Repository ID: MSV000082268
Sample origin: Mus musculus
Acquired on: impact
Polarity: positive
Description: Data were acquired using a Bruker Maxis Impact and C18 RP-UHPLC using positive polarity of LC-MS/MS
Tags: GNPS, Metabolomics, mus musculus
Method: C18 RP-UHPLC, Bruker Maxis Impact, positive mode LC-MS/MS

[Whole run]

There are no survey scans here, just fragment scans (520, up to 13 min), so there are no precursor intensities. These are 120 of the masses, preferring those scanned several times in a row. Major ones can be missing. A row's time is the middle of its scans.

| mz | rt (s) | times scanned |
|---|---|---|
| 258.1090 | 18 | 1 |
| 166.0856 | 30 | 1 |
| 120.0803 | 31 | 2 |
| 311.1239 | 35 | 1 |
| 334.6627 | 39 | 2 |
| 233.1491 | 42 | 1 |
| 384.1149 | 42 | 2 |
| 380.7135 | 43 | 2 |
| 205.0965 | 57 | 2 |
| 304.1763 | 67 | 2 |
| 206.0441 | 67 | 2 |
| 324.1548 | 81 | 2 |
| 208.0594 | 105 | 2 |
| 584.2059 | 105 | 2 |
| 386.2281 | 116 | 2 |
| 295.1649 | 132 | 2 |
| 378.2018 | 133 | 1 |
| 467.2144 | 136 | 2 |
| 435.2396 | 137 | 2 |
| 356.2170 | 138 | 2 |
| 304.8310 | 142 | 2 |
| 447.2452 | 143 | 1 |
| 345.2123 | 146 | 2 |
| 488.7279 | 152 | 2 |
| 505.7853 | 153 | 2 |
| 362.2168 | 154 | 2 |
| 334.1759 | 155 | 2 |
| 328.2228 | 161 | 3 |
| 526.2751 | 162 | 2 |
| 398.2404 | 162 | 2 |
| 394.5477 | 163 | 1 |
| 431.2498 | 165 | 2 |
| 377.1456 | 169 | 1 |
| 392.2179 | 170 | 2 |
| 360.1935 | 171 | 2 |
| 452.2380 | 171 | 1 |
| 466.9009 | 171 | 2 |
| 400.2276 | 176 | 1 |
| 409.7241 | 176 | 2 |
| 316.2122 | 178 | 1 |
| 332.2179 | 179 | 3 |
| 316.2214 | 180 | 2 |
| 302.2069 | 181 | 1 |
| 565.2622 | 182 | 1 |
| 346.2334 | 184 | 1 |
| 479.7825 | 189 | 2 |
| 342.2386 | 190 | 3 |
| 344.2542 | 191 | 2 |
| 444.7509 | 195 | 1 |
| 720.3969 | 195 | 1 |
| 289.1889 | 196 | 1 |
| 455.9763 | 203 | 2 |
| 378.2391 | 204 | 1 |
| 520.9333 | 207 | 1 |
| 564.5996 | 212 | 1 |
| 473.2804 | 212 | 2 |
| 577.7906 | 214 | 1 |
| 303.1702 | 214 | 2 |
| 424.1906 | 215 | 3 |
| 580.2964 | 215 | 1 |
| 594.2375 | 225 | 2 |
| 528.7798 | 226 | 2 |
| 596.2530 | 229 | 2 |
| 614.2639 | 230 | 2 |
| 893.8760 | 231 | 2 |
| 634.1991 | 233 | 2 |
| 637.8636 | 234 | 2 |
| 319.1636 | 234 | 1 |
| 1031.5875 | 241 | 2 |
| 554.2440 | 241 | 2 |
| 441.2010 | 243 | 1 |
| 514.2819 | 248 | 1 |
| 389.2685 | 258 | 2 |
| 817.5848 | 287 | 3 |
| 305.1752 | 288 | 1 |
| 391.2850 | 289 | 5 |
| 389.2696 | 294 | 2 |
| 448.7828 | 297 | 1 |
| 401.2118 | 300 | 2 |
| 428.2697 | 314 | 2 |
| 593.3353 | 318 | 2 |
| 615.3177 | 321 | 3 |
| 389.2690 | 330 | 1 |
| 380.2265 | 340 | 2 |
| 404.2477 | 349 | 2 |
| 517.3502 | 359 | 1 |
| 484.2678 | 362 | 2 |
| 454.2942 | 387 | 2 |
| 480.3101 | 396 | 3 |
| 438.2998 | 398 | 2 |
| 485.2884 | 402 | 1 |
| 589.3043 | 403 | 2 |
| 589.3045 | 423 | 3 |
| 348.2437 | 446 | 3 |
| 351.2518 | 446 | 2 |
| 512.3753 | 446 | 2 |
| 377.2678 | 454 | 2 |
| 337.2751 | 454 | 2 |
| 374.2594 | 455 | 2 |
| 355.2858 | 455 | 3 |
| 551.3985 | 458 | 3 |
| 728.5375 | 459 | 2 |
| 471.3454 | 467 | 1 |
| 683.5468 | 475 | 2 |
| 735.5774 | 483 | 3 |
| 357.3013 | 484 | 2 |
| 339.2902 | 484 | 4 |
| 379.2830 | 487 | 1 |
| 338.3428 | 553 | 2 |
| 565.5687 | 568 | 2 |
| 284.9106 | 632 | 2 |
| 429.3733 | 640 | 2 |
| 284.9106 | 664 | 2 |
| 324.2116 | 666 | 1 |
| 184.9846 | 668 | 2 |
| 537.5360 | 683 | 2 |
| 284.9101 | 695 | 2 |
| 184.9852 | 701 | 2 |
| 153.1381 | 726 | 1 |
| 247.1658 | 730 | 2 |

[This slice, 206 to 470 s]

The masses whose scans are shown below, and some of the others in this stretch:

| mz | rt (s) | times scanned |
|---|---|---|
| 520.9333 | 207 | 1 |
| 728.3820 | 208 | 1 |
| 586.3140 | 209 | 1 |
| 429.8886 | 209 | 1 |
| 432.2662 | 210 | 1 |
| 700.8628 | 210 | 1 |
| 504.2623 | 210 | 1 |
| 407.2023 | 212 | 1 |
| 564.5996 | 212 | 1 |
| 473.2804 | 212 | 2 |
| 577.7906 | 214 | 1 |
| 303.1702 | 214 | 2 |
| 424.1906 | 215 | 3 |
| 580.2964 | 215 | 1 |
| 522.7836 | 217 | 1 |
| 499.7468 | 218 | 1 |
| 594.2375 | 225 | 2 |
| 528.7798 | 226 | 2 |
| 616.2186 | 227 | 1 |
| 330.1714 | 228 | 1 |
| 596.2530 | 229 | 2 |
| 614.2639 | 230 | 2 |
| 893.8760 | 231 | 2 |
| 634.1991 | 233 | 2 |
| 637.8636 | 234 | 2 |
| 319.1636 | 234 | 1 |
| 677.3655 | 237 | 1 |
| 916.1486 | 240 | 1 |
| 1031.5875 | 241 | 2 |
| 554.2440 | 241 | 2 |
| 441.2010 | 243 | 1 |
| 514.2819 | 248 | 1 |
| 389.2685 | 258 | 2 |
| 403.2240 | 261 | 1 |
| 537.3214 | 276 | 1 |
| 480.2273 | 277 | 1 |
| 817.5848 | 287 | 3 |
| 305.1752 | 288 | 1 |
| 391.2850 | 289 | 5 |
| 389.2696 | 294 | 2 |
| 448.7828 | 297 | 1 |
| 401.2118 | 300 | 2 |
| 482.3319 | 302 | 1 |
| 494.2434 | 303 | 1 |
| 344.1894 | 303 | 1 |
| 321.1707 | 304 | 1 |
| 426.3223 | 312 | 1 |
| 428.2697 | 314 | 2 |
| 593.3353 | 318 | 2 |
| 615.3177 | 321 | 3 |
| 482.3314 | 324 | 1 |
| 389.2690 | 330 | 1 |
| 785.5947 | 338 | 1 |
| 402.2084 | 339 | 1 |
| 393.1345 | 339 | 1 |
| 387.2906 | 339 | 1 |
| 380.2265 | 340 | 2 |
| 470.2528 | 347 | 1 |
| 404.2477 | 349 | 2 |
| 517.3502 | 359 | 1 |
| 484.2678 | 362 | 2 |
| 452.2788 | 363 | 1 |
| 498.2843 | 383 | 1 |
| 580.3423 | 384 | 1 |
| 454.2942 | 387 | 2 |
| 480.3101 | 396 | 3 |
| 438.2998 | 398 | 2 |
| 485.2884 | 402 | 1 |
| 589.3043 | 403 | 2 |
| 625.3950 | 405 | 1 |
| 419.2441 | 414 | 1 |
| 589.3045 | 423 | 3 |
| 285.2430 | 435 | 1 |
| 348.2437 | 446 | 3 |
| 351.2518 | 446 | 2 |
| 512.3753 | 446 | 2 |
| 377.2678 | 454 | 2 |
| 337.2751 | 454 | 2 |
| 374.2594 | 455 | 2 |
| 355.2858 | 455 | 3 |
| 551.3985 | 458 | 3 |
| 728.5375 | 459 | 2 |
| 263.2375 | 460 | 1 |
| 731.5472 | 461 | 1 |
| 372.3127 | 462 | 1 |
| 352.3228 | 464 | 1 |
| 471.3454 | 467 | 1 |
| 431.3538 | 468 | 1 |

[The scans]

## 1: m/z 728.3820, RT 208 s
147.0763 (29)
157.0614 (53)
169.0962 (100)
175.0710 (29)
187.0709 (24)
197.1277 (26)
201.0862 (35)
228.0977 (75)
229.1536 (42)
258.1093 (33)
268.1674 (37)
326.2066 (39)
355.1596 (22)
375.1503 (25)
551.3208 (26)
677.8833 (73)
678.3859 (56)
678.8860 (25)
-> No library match. No confident formula.

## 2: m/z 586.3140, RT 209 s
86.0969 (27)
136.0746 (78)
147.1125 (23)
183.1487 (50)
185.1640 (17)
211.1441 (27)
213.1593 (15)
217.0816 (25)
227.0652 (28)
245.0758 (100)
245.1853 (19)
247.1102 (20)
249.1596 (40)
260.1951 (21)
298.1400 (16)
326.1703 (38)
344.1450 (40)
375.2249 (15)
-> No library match. No confident formula. Small ions: 86.0969 C5H12N+.

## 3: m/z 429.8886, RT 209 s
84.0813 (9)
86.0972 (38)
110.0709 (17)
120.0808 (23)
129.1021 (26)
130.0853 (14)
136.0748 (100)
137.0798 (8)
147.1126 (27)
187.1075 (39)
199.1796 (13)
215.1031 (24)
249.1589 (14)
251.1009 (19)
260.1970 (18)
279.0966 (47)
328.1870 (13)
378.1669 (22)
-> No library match. No confident formula. Small ions: 120.0808 C8H10N+, 86.0972 C5H12N+, 84.0813 C5H10N+.

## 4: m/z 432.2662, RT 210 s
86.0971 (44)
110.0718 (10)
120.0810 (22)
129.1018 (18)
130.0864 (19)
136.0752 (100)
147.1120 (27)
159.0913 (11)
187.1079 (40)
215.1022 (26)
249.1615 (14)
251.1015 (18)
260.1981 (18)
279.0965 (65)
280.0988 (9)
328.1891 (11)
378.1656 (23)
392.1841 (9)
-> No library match. No confident formula. Small ions: 120.0810 C8H10N+, 86.0971 C5H12N+.

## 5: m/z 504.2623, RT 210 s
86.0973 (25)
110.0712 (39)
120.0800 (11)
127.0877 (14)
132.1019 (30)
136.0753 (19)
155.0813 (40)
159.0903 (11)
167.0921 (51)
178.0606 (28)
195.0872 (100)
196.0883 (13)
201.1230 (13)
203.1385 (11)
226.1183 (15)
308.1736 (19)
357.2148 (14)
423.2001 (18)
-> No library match. No confident formula. Small ions: 127.0877 C6H11N2O+, 86.0973 C5H12N+.

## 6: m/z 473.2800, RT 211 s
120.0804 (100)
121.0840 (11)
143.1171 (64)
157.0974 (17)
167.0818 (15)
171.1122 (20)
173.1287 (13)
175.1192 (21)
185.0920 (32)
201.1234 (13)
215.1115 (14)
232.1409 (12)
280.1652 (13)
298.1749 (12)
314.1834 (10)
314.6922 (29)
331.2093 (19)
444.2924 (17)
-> C22H41N4O5S+; most likely C22H40N4O5S as [M+H]+. No structure assigned. This scan alone may not settle the call.
Peak formulas, by exact mass:
  120.0804 C8H10N+
  143.1171 C7H15N2O+
  157.0974 C7H13N2O2+
  167.0818 C8H11N2O2+
  171.1122 C8H15N2O2+
  173.1287 C8H17N2O2+
  175.1192 C6H15N4O2+
  185.0920 C8H13N2O3+
  201.1234 C9H17N2O3+
  280.1652 C14H22N3O3+
  298.1749 C14H24N3O4+

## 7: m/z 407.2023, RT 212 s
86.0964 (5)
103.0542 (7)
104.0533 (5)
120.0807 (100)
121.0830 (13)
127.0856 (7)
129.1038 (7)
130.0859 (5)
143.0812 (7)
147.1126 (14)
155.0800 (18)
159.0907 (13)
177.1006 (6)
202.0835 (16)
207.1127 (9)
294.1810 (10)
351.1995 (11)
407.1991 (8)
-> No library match. No confident formula. Small ions: 120.0807 C8H10N+, 103.0542 C8H7+, 86.0964 C5H12N+.

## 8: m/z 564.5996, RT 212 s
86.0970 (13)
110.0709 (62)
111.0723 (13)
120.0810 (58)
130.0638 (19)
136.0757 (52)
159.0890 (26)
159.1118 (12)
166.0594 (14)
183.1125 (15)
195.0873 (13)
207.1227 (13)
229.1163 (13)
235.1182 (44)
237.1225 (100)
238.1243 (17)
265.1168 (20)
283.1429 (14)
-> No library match. No confident formula. Small ions: 120.0810 C8H10N+, 86.0970 C5H12N+.

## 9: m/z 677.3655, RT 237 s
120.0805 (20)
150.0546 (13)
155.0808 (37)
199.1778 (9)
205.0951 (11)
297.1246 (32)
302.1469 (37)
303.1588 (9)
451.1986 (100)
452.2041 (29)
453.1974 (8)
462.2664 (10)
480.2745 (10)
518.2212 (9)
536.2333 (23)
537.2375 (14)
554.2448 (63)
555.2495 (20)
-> C33H53N6O7S+; most likely C33H52N6O7S as [M+H]+. No structure assigned.
Peak formulas, by exact mass:
  120.0805 C8H10N+
  150.0546 C8H8NO2+
  155.0808 C7H11N2O2+
  518.2212 C27H36NO7S+

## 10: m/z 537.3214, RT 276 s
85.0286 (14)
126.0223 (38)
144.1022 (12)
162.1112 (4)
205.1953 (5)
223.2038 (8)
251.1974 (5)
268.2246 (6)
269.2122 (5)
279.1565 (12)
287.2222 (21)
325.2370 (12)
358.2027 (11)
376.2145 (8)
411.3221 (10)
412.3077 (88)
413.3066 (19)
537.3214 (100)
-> C25H49N2O8S+; most likely C25H48N2O8S as [M+H]+. No structure assigned.
Peak formulas, by exact mass:
  85.0286 C4H5O2+
  126.0223 C2H8NO3S+
  144.1022 C7H14NO2+
  162.1112 C7H16NO3+
  205.1953 C15H25+
  223.2038 C15H27O+
  251.1974 C11H27N2O4+
  268.2246 C16H30NO2+
  269.2122 C16H29O3+
  287.2222 C16H31O4+
  325.2370 C19H33O4+
  358.2027 C18H32NO4S+
  376.2145 C18H34NO5S+
  411.3221 C23H43N2O4+
  412.3077 C23H42NO5+
  413.3066 C24H45O3S+
  537.3214 C25H49N2O8S+ precursor
Ranked candidates for C25H48N2O8S [M+H]+:
  C[N+](C)(C)CC(CC(=O)[O-])OC(=O)CCCCCCCCCCCCCCC(=O)NCCS(=O)(=O)O (in silico), p=0.22
  something else, p=0.78

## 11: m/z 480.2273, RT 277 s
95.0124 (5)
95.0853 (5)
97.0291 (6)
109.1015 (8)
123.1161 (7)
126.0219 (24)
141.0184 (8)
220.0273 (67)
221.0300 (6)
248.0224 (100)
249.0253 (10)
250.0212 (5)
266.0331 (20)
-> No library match. Tentative formulas, best first: C21H38NO9S+ 0.27. Small ions: 109.1015 C8H13+.

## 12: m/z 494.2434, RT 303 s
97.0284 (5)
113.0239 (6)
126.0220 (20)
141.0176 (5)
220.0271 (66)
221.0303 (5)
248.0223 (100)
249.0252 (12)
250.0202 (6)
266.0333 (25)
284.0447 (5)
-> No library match. Tentative formulas, best first: C22H40NO9S+ 0.25; C22H42NO7P2+ 0.15. Small ions: 113.0239 C5H5O3+.

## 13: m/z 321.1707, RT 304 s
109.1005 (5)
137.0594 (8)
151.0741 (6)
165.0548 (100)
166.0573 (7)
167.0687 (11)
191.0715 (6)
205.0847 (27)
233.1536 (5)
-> Ion formula probably C18H25O5+.
Peak formulas, by exact mass:
  109.1005 C8H13+
  137.0594 C8H9O2+
  151.0741 C9H11O2+
  165.0548 C9H9O3+
  167.0687 C9H11O3+
  191.0715 C11H11O3+
  205.0847 C12H13O3+
  233.1536 C15H21O2+ (C3H4O3 lost)

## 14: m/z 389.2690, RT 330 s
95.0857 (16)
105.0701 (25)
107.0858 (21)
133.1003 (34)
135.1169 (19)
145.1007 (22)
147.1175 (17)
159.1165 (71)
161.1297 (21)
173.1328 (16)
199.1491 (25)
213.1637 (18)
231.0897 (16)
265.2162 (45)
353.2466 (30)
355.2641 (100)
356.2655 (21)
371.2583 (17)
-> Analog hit: 1beta,3alpha,7alpha-Trihydroxy-5beta-cholan-24-oic Acid | CC(CCC(=O)O)C1CCC2C3C(O)CC4CC(O)CC(O)C4(C)C3CCC12C | [M+H-2H2O]+ | delta +15.9949 | +O. Ion formula C24H37O4+. The link is tentative.
Peak formulas, by exact mass:
  95.0857 C7H11+
  105.0701 C8H9+
  107.0858 C8H11+
  133.1003 C10H13+
  135.1169 C10H15+
  145.1007 C11H13+
  147.1175 C11H15+
  159.1165 C12H15+
  173.1328 C13H17+
  199.1491 C15H19+
  213.1637 C16H21+
  353.2466 C24H33O2+ (2 H2O lost)
  371.2583 C24H35O3+ (H2O lost)

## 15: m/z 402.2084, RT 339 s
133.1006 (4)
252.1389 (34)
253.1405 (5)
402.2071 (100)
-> C21H33NNaO3S+; most likely C21H33NO3S as [M+Na]+. No structure assigned. Class: Benzopyrans. This ion alone may not settle the call.
Peak formulas, by exact mass:
  133.1006 C10H13+
  402.2071 C21H33NNaO3S+ precursor

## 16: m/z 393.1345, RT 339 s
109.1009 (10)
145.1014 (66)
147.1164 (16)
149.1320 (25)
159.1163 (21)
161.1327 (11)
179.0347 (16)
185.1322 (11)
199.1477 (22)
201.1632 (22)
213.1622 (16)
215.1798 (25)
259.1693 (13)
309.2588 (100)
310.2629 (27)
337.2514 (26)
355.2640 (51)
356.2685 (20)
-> Ion formula C23H21O6+; adduct and structure open. This scan alone may not settle the call. Some main peaks are unassigned, so the spectrum may be mixed.

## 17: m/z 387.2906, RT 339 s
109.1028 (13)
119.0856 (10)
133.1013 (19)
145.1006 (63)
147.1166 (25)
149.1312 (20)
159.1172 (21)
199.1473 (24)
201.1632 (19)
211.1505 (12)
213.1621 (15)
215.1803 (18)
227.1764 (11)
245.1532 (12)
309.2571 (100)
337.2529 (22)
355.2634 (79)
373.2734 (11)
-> Tentatively methyl (3alpha)-3-hydroxy-12-oxocholan-24-oate, COC(=O)CCC(C)C1CCC2C3CCC4CC(O)CCC4(C)C3CC(=O)C12C or a related isomer (C25H40O4, [M+H-H2O]+).
Peak formulas, by exact mass:
  119.0856 C9H11+
  133.1013 C10H13+
  145.1006 C11H13+
  147.1166 C11H15+
  149.1312 C11H17+
  159.1172 C12H15+
  199.1473 C15H19+
  201.1632 C15H21+
  213.1621 C16H21+
  215.1803 C16H23+
  245.1532 C16H21O2+
  309.2571 C23H33+ (C2H6O3 lost)
  337.2529 C24H33O+
  355.2634 C24H35O2+ (CH4O lost)
  373.2734 C24H37O3+ (CH2 lost)
Ranked candidates:
  methyl (3alpha)-3-hydroxy-12-oxocholan-24-oate, COC(=O)CCC(C)C1CCC2C3CCC4CC(O)CCC4(C)C3CC(=O)C12C as [M+H-H2O]+, p=0.31
  COC1CCC2(C)C(CCC3C2CC(=O)C2(C)C(C(C)CCC(=O)O)CCC32)C1 as [M+H-H2O]+, p=0.09
  COC(=O)CCCC1CCC2C3CCC4CCC(C)=CC4(C)C3CC(=O)C12C as [M+H]+, p=0.04
  COC(=O)CCC(C)C1CCC2C3CCC4CC=CCC4(C)C3CC(=O)C12C as [M+H]+ (in silico), p=0.03
  something else, p=0.53

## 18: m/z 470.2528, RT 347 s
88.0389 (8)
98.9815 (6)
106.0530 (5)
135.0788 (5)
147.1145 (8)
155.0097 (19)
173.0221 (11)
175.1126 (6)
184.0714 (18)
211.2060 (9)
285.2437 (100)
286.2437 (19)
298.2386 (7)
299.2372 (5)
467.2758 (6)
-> Likely the lipid LPS 14:0 (C20H40NO9P, [M+H]+).
Peak formulas, by exact mass:
  88.0389 C3H6NO2+
  135.0788 C9H11O+
  155.0097 C3H8O5P+
  175.1126 C12H15O+
  184.0714 C5H15NO4P+
  211.2060 C14H27O+
  285.2437 C17H33O3+
  298.2386 C17H32NO3+

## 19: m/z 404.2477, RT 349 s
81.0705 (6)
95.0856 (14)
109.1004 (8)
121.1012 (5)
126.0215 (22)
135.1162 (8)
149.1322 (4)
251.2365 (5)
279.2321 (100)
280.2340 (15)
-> Ion formula probably C20H38NO5S+.
Peak formulas, by exact mass:
  81.0705 C6H9+
  95.0856 C7H11+
  109.1004 C8H13+
  121.1012 C9H13+
  126.0215 C2H8NO3S+
  135.1162 C10H15+
  149.1322 C11H17+
  251.2365 C17H31O+
  279.2321 C18H31O2+

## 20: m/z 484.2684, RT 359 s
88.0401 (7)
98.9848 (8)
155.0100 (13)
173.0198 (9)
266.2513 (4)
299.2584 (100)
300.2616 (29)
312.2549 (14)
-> Likely the lipid LPS 15:0 (C21H42NO9P, [M+H]+).
Peak formulas, by exact mass:
  88.0401 C3H6NO2+
  98.9848 H4O4P+
  155.0100 C3H8O5P+
  173.0198 C3H10O6P+
  299.2584 C18H35O3+
  312.2549 C18H34NO3+

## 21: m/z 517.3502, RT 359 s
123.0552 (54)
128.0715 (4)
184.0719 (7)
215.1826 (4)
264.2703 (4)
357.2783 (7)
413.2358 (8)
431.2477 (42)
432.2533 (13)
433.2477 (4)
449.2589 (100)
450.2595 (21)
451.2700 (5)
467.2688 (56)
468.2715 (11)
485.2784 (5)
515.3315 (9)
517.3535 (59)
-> Ion formula probably C29H50NaO6+. Some main peaks are unassigned, so the spectrum may be mixed.

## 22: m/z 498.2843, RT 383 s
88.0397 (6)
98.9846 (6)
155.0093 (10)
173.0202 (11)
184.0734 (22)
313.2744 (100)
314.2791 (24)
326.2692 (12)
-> A weak lead: LPS 16:0, C22H44NO9P, [M+H]+.
Peak formulas, by exact mass:
  88.0397 C3H6NO2+
  98.9846 H4O4P+
  155.0093 C3H8O5P+
  173.0202 C3H10O6P+
  184.0734 C5H15NO4P+
  313.2744 C19H37O3+
  326.2692 C19H36NO3+

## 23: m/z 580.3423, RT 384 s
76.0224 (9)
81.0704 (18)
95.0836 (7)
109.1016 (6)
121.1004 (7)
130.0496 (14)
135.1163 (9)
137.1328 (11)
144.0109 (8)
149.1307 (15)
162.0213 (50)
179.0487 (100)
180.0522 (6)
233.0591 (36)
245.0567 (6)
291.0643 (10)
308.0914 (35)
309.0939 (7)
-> Tentatively CC(C)=CCCC(C)=CCCC(C)=CCCC(C)=CCSCC(NC(=O)CCC(N)C(=O)O)C(=O)NCC(=O)O or a related isomer (C30H49N3O6S, [M+H]+).
Peak formulas, by exact mass:
  76.0224 C2H6NS+
  81.0704 C6H9+
  109.1016 C8H13+
  121.1004 C9H13+
  130.0496 C5H8NO3+
  135.1163 C10H15+
  137.1328 C10H17+
  144.0109 C5H6NO2S+
  149.1307 C11H17+
  162.0213 C5H8NO3S+

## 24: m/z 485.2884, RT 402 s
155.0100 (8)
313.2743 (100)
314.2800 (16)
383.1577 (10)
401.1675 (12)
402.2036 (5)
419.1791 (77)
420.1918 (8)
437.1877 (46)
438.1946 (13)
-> Likely the lipid LPG 16:0 (C22H45O9P, [M+H]+).

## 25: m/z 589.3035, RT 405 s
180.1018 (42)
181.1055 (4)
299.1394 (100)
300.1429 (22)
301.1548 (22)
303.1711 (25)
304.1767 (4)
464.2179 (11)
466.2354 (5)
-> Tentatively C=CC1=C(C)C(Cc2[nH]c(Cc3[nH]c(C=C4NC(=O)C(C)=C4CC)c(C)c3CCC(=O)O)c(CCC(=O)O)c2C)NC1=O or a related isomer (C33H40N4O6, [M+H]+).
Peak formulas, by exact mass:
  180.1018 C10H14NO2+
  299.1394 C17H19N2O3+
  301.1548 C17H21N2O3+

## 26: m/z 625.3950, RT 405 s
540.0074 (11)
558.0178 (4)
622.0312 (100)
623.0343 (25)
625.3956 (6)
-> Ion formula C32H58NaO10+; adduct and structure open. This ion alone may not settle the call. Some main peaks are unassigned, so the spectrum may be mixed.

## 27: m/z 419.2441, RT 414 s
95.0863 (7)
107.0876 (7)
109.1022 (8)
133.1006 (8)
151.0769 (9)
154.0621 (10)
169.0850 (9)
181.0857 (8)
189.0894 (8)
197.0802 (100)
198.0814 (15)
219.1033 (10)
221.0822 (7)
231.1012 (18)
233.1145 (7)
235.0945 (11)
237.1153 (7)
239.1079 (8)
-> Ion formula C24H35O6+; adduct and structure open.
Peak formulas, by exact mass:
  95.0863 C7H11+
  109.1022 C8H13+
  133.1006 C10H13+
  169.0850 C9H13O3+
  181.0857 C10H13O3+
  189.0894 C12H13O2+
  197.0802 C10H13O4+
  219.1033 C13H15O3+
  221.0822 C12H13O4+
  231.1012 C14H15O3+
  235.0945 C13H15O4+

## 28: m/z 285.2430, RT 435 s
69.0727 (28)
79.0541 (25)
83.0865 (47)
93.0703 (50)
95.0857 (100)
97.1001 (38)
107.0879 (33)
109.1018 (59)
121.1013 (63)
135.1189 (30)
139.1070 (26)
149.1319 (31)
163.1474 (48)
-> Ion formula C17H33O3+; adduct and structure open.
Peak formulas, by exact mass:
  79.0541 C6H7+
  83.0865 C6H11+
  93.0703 C7H9+
  95.0857 C7H11+
  97.1001 C7H13+
  109.1018 C8H13+
  121.1013 C9H13+
  149.1319 C11H17+

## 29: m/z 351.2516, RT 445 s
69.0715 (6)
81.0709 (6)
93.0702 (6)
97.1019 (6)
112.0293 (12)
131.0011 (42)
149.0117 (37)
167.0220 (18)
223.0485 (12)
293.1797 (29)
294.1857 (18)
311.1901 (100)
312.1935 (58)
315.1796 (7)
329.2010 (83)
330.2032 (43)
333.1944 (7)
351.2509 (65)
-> Ion formula C19H36NaO4+; adduct and structure open. This ion alone may not settle the call. Some main peaks are unassigned, so the spectrum may be mixed.

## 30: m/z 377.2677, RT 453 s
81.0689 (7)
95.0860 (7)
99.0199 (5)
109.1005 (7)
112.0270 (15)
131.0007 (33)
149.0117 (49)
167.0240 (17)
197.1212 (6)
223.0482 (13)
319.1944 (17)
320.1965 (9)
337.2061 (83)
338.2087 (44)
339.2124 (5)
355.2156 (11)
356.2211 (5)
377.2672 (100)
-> Ion formula C21H38NaO4+; adduct and structure open. This ion alone may not settle the call. Some main peaks are unassigned, so the spectrum may be mixed.

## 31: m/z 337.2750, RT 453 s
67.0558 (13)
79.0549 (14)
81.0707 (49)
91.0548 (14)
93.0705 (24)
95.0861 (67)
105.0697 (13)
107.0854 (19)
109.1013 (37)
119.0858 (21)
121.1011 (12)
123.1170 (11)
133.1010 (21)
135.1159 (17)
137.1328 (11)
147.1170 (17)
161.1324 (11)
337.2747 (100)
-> A weak lead: MG 18:2, C21H38O4, [M+H-H2O]+.
Peak formulas, by exact mass:
  79.0549 C6H7+
  81.0707 C6H9+
  91.0548 C7H7+
  93.0705 C7H9+
  95.0861 C7H11+
  105.0697 C8H9+
  107.0854 C8H11+
  109.1013 C8H13+
  119.0858 C9H11+
  121.1011 C9H13+
  123.1170 C9H15+
  133.1010 C10H13+
  135.1159 C10H15+
  137.1328 C10H17+
  147.1170 C11H15+
  161.1324 C12H17+
  337.2747 C21H37O3+ precursor

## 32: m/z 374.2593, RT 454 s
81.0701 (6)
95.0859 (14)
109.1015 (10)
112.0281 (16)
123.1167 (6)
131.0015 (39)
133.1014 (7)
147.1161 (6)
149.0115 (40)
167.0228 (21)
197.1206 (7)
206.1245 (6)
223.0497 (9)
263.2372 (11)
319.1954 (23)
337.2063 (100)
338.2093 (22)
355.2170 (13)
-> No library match. No confident formula. Small ions: 133.1014 C10H13+, 123.1167 C9H15+, 109.1015 C8H13+, 95.0859 C7H11+, 81.0701 C6H9+.

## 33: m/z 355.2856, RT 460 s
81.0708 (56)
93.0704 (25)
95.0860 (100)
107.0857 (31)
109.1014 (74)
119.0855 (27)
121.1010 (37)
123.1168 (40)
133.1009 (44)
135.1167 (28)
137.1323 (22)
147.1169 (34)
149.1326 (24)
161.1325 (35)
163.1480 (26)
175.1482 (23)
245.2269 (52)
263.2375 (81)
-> Elutes with scan 31, and together they fit one molecule, C21H38O4, as [M+H-H2O]+ there and [M+H]+ here. So this ion is probably C21H39O4+.
Peak formulas, by exact mass:
  81.0708 C6H9+
  93.0704 C7H9+
  95.0860 C7H11+
  107.0857 C8H11+
  109.1014 C8H13+
  119.0855 C9H11+
  121.1010 C9H13+
  123.1168 C9H15+
  133.1009 C10H13+
  135.1167 C10H15+
  137.1323 C10H17+
  147.1169 C11H15+
  149.1326 C11H17+
  161.1325 C12H17+
  163.1480 C12H19+
  175.1482 C13H19+
  245.2269 C18H29+
  263.2375 C18H31O+ (C3H8O3 lost)

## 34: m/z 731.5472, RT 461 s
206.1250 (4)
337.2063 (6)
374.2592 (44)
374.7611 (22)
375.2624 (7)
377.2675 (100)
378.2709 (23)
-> Ion formula C42H76NaO8+; adduct and structure open. This scan alone may not settle the call.

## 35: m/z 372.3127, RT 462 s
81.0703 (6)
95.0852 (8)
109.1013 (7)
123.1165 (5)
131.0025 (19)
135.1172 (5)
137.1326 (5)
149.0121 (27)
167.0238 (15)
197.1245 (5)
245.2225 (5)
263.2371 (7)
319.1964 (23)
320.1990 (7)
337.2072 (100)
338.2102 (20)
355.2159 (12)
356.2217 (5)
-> Ion formula C21H42NO4+; adduct and structure open. Some main peaks are unassigned, so the spectrum may be mixed.

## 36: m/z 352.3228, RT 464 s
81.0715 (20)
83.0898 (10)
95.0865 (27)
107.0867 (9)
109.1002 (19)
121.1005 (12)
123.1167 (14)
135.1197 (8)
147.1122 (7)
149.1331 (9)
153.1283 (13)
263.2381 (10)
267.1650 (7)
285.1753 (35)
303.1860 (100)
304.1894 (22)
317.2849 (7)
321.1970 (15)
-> Ion formula probably C22H42NO2+. This scan alone may not settle the call. Some main peaks are unassigned, so the spectrum may be mixed.

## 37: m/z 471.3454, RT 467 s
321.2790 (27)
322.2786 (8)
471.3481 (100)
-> Ion formula probably C28H48NaO4+. This scan alone may not settle the call.

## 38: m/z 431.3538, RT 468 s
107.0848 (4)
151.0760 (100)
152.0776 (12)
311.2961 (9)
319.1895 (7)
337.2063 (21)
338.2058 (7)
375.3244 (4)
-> C28H47O3+; most likely C28H46O3 as [M+H]+. No structure assigned.
Peak formulas, by exact mass:
  107.0848 C8H11+
  151.0760 C9H11O2+
  311.2961 C20H39O2+
  375.3244 C25H43O2+ (C3H4O lost)
Ranked candidates for C28H46O3 [M+H]+:
  CCCCCCCCC=CCCCCCCCC(=O)CCc1ccc(OC)c(OC)c1 (in silico), p=0.13
  Cc1c(O)cc2c(c1C)OC(C)(CCCC(C)CCCC(C)CCCC(C)C)CC2=O, p=0.04
  something else, p=0.83

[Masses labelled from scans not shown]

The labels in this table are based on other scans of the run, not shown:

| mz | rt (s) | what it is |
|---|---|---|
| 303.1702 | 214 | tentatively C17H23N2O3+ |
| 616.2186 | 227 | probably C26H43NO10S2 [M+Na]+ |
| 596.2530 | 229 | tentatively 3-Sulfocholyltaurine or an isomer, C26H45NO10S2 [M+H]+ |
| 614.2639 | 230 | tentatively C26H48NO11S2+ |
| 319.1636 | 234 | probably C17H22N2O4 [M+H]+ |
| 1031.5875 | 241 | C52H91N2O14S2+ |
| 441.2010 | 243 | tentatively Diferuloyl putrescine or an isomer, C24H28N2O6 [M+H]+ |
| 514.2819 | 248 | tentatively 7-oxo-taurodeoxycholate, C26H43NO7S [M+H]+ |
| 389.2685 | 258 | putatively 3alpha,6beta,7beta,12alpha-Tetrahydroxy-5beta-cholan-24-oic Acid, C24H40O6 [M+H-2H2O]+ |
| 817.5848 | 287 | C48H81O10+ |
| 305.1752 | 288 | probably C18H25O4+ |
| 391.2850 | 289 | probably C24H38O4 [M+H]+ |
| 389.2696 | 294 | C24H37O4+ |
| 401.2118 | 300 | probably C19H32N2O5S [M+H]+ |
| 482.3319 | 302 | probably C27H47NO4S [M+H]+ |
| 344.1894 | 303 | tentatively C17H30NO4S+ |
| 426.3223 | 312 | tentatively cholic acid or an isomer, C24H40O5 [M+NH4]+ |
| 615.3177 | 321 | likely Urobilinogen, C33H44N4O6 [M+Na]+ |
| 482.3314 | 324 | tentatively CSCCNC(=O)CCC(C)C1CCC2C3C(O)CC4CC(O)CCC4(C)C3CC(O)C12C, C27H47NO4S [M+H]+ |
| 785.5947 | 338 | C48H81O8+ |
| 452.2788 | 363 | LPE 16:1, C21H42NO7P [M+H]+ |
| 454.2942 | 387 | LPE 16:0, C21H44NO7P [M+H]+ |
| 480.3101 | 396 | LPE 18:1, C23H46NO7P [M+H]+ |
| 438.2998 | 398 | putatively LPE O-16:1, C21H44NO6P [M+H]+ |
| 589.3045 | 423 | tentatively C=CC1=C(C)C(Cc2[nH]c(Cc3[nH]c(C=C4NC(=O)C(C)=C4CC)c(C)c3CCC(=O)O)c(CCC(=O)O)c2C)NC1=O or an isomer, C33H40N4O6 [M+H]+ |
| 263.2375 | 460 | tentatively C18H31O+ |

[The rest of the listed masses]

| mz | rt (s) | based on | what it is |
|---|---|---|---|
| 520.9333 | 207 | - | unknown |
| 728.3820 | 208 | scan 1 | unknown |
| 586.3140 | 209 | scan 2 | unknown |
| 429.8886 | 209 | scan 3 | unknown |
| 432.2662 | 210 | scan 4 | unknown |
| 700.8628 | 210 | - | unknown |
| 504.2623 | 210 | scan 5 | unknown |
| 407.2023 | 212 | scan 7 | unknown |
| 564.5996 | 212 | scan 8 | unknown |
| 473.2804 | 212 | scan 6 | probably C22H40N4O5S [M+H]+ |
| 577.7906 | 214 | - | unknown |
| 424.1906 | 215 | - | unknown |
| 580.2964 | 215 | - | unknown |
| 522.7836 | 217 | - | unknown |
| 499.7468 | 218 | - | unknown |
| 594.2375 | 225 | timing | probably [M+H]+ of the molecule that gives 616.2186 (C26H43NO10S2) |
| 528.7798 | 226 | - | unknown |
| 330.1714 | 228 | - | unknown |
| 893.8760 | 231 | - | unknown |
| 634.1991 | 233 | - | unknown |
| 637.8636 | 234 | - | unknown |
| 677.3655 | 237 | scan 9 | probably C33H52N6O7S [M+H]+ |
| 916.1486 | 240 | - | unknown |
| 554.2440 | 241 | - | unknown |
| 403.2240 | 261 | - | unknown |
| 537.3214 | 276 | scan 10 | probably C25H48N2O8S [M+H]+ |
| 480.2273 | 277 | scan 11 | unknown |
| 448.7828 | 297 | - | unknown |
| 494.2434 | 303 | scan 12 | unknown |
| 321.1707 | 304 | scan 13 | tentatively C18H25O5+ |
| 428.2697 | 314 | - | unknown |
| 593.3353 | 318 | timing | probably [M+H]+ of the molecule that gives 615.3177 (likely Urobilinogen) |
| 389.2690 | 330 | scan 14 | C24H37O4+ |
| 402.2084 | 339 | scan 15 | probably C21H33NO3S [M+Na]+ |
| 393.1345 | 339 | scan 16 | probably C23H21O6+ (the spectrum may be mixed) |
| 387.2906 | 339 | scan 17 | tentatively methyl (3alpha)-3-hydroxy-12-oxocholan-24-oate or an isomer, C25H40O4 [M+H-H2O]+ |
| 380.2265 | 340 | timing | probably [M+H]+ of the molecule that gives 402.2084 (C21H33NO3S) |
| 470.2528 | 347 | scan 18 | likely LPS 14:0, C20H40NO9P [M+H]+ |
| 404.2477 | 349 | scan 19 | tentatively C20H38NO5S+ |
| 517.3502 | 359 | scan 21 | tentatively C29H50NaO6+ (the spectrum may be mixed) |
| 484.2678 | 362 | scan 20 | likely LPS 15:0, C21H42NO9P [M+H]+ |
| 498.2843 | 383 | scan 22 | tentatively LPS 16:0, C22H44NO9P [M+H]+ |
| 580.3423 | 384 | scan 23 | tentatively CC(C)=CCCC(C)=CCCC(C)=CCCC(C)=CCSCC(NC(=O)CCC(N)C(=O)O)C(=O)NCC(=O)O or an isomer, C30H49N3O6S [M+H]+ |
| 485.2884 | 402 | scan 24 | likely LPG 16:0, C22H45O9P [M+H]+ |
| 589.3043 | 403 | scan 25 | tentatively C=CC1=C(C)C(Cc2[nH]c(Cc3[nH]c(C=C4NC(=O)C(C)=C4CC)c(C)c3CCC(=O)O)c(CCC(=O)O)c2C)NC1=O or an isomer, C33H40N4O6 [M+H]+ |
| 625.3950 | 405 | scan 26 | probably C32H58NaO10+ (the spectrum may be mixed) |
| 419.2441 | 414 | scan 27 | C24H35O6+ |
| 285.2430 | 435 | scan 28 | C17H33O3+ |
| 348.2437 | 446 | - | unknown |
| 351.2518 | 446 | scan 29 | probably C19H36NaO4+ (the spectrum may be mixed) |
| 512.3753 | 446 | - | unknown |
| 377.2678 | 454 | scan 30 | probably C21H38NaO4+ (the spectrum may be mixed) |
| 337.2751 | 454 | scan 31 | tentatively MG 18:2, C21H38O4 [M+H-H2O]+ |
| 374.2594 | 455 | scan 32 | unknown |
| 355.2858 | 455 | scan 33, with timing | probably [M+H]+ of the molecule that gives 337.2751 (tentatively MG 18:2) |
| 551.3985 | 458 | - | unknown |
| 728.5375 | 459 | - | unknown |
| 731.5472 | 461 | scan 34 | probably C42H76NaO8+ |
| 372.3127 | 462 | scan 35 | probably C21H42NO4+ (the spectrum may be mixed) |
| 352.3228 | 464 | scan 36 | tentatively C22H42NO2+ (the spectrum may be mixed) |
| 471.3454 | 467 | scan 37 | tentatively C28H48NaO4+ |
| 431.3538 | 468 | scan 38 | probably C28H46O3 [M+H]+ |

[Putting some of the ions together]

- At 227 s, 2 masses probably come from one molecule, C26H43NO10S2: 616.2186 [M+Na]+ and 594.2375 [M+H]+.
- At 321 s, 2 masses probably come from one molecule, likely Urobilinogen (C33H44N4O6): 615.3177 [M+Na]+ and 593.3353 [M+H]+.
- At 339 s, 2 masses probably come from one molecule, C21H33NO3S: 402.2084 [M+Na]+ and 380.2265 [M+H]+.
- At 454 s, 2 masses probably come from one molecule, tentatively MG 18:2 (C21H38O4): 337.2751 [M+H-H2O]+ and 355.2858 [M+H]+.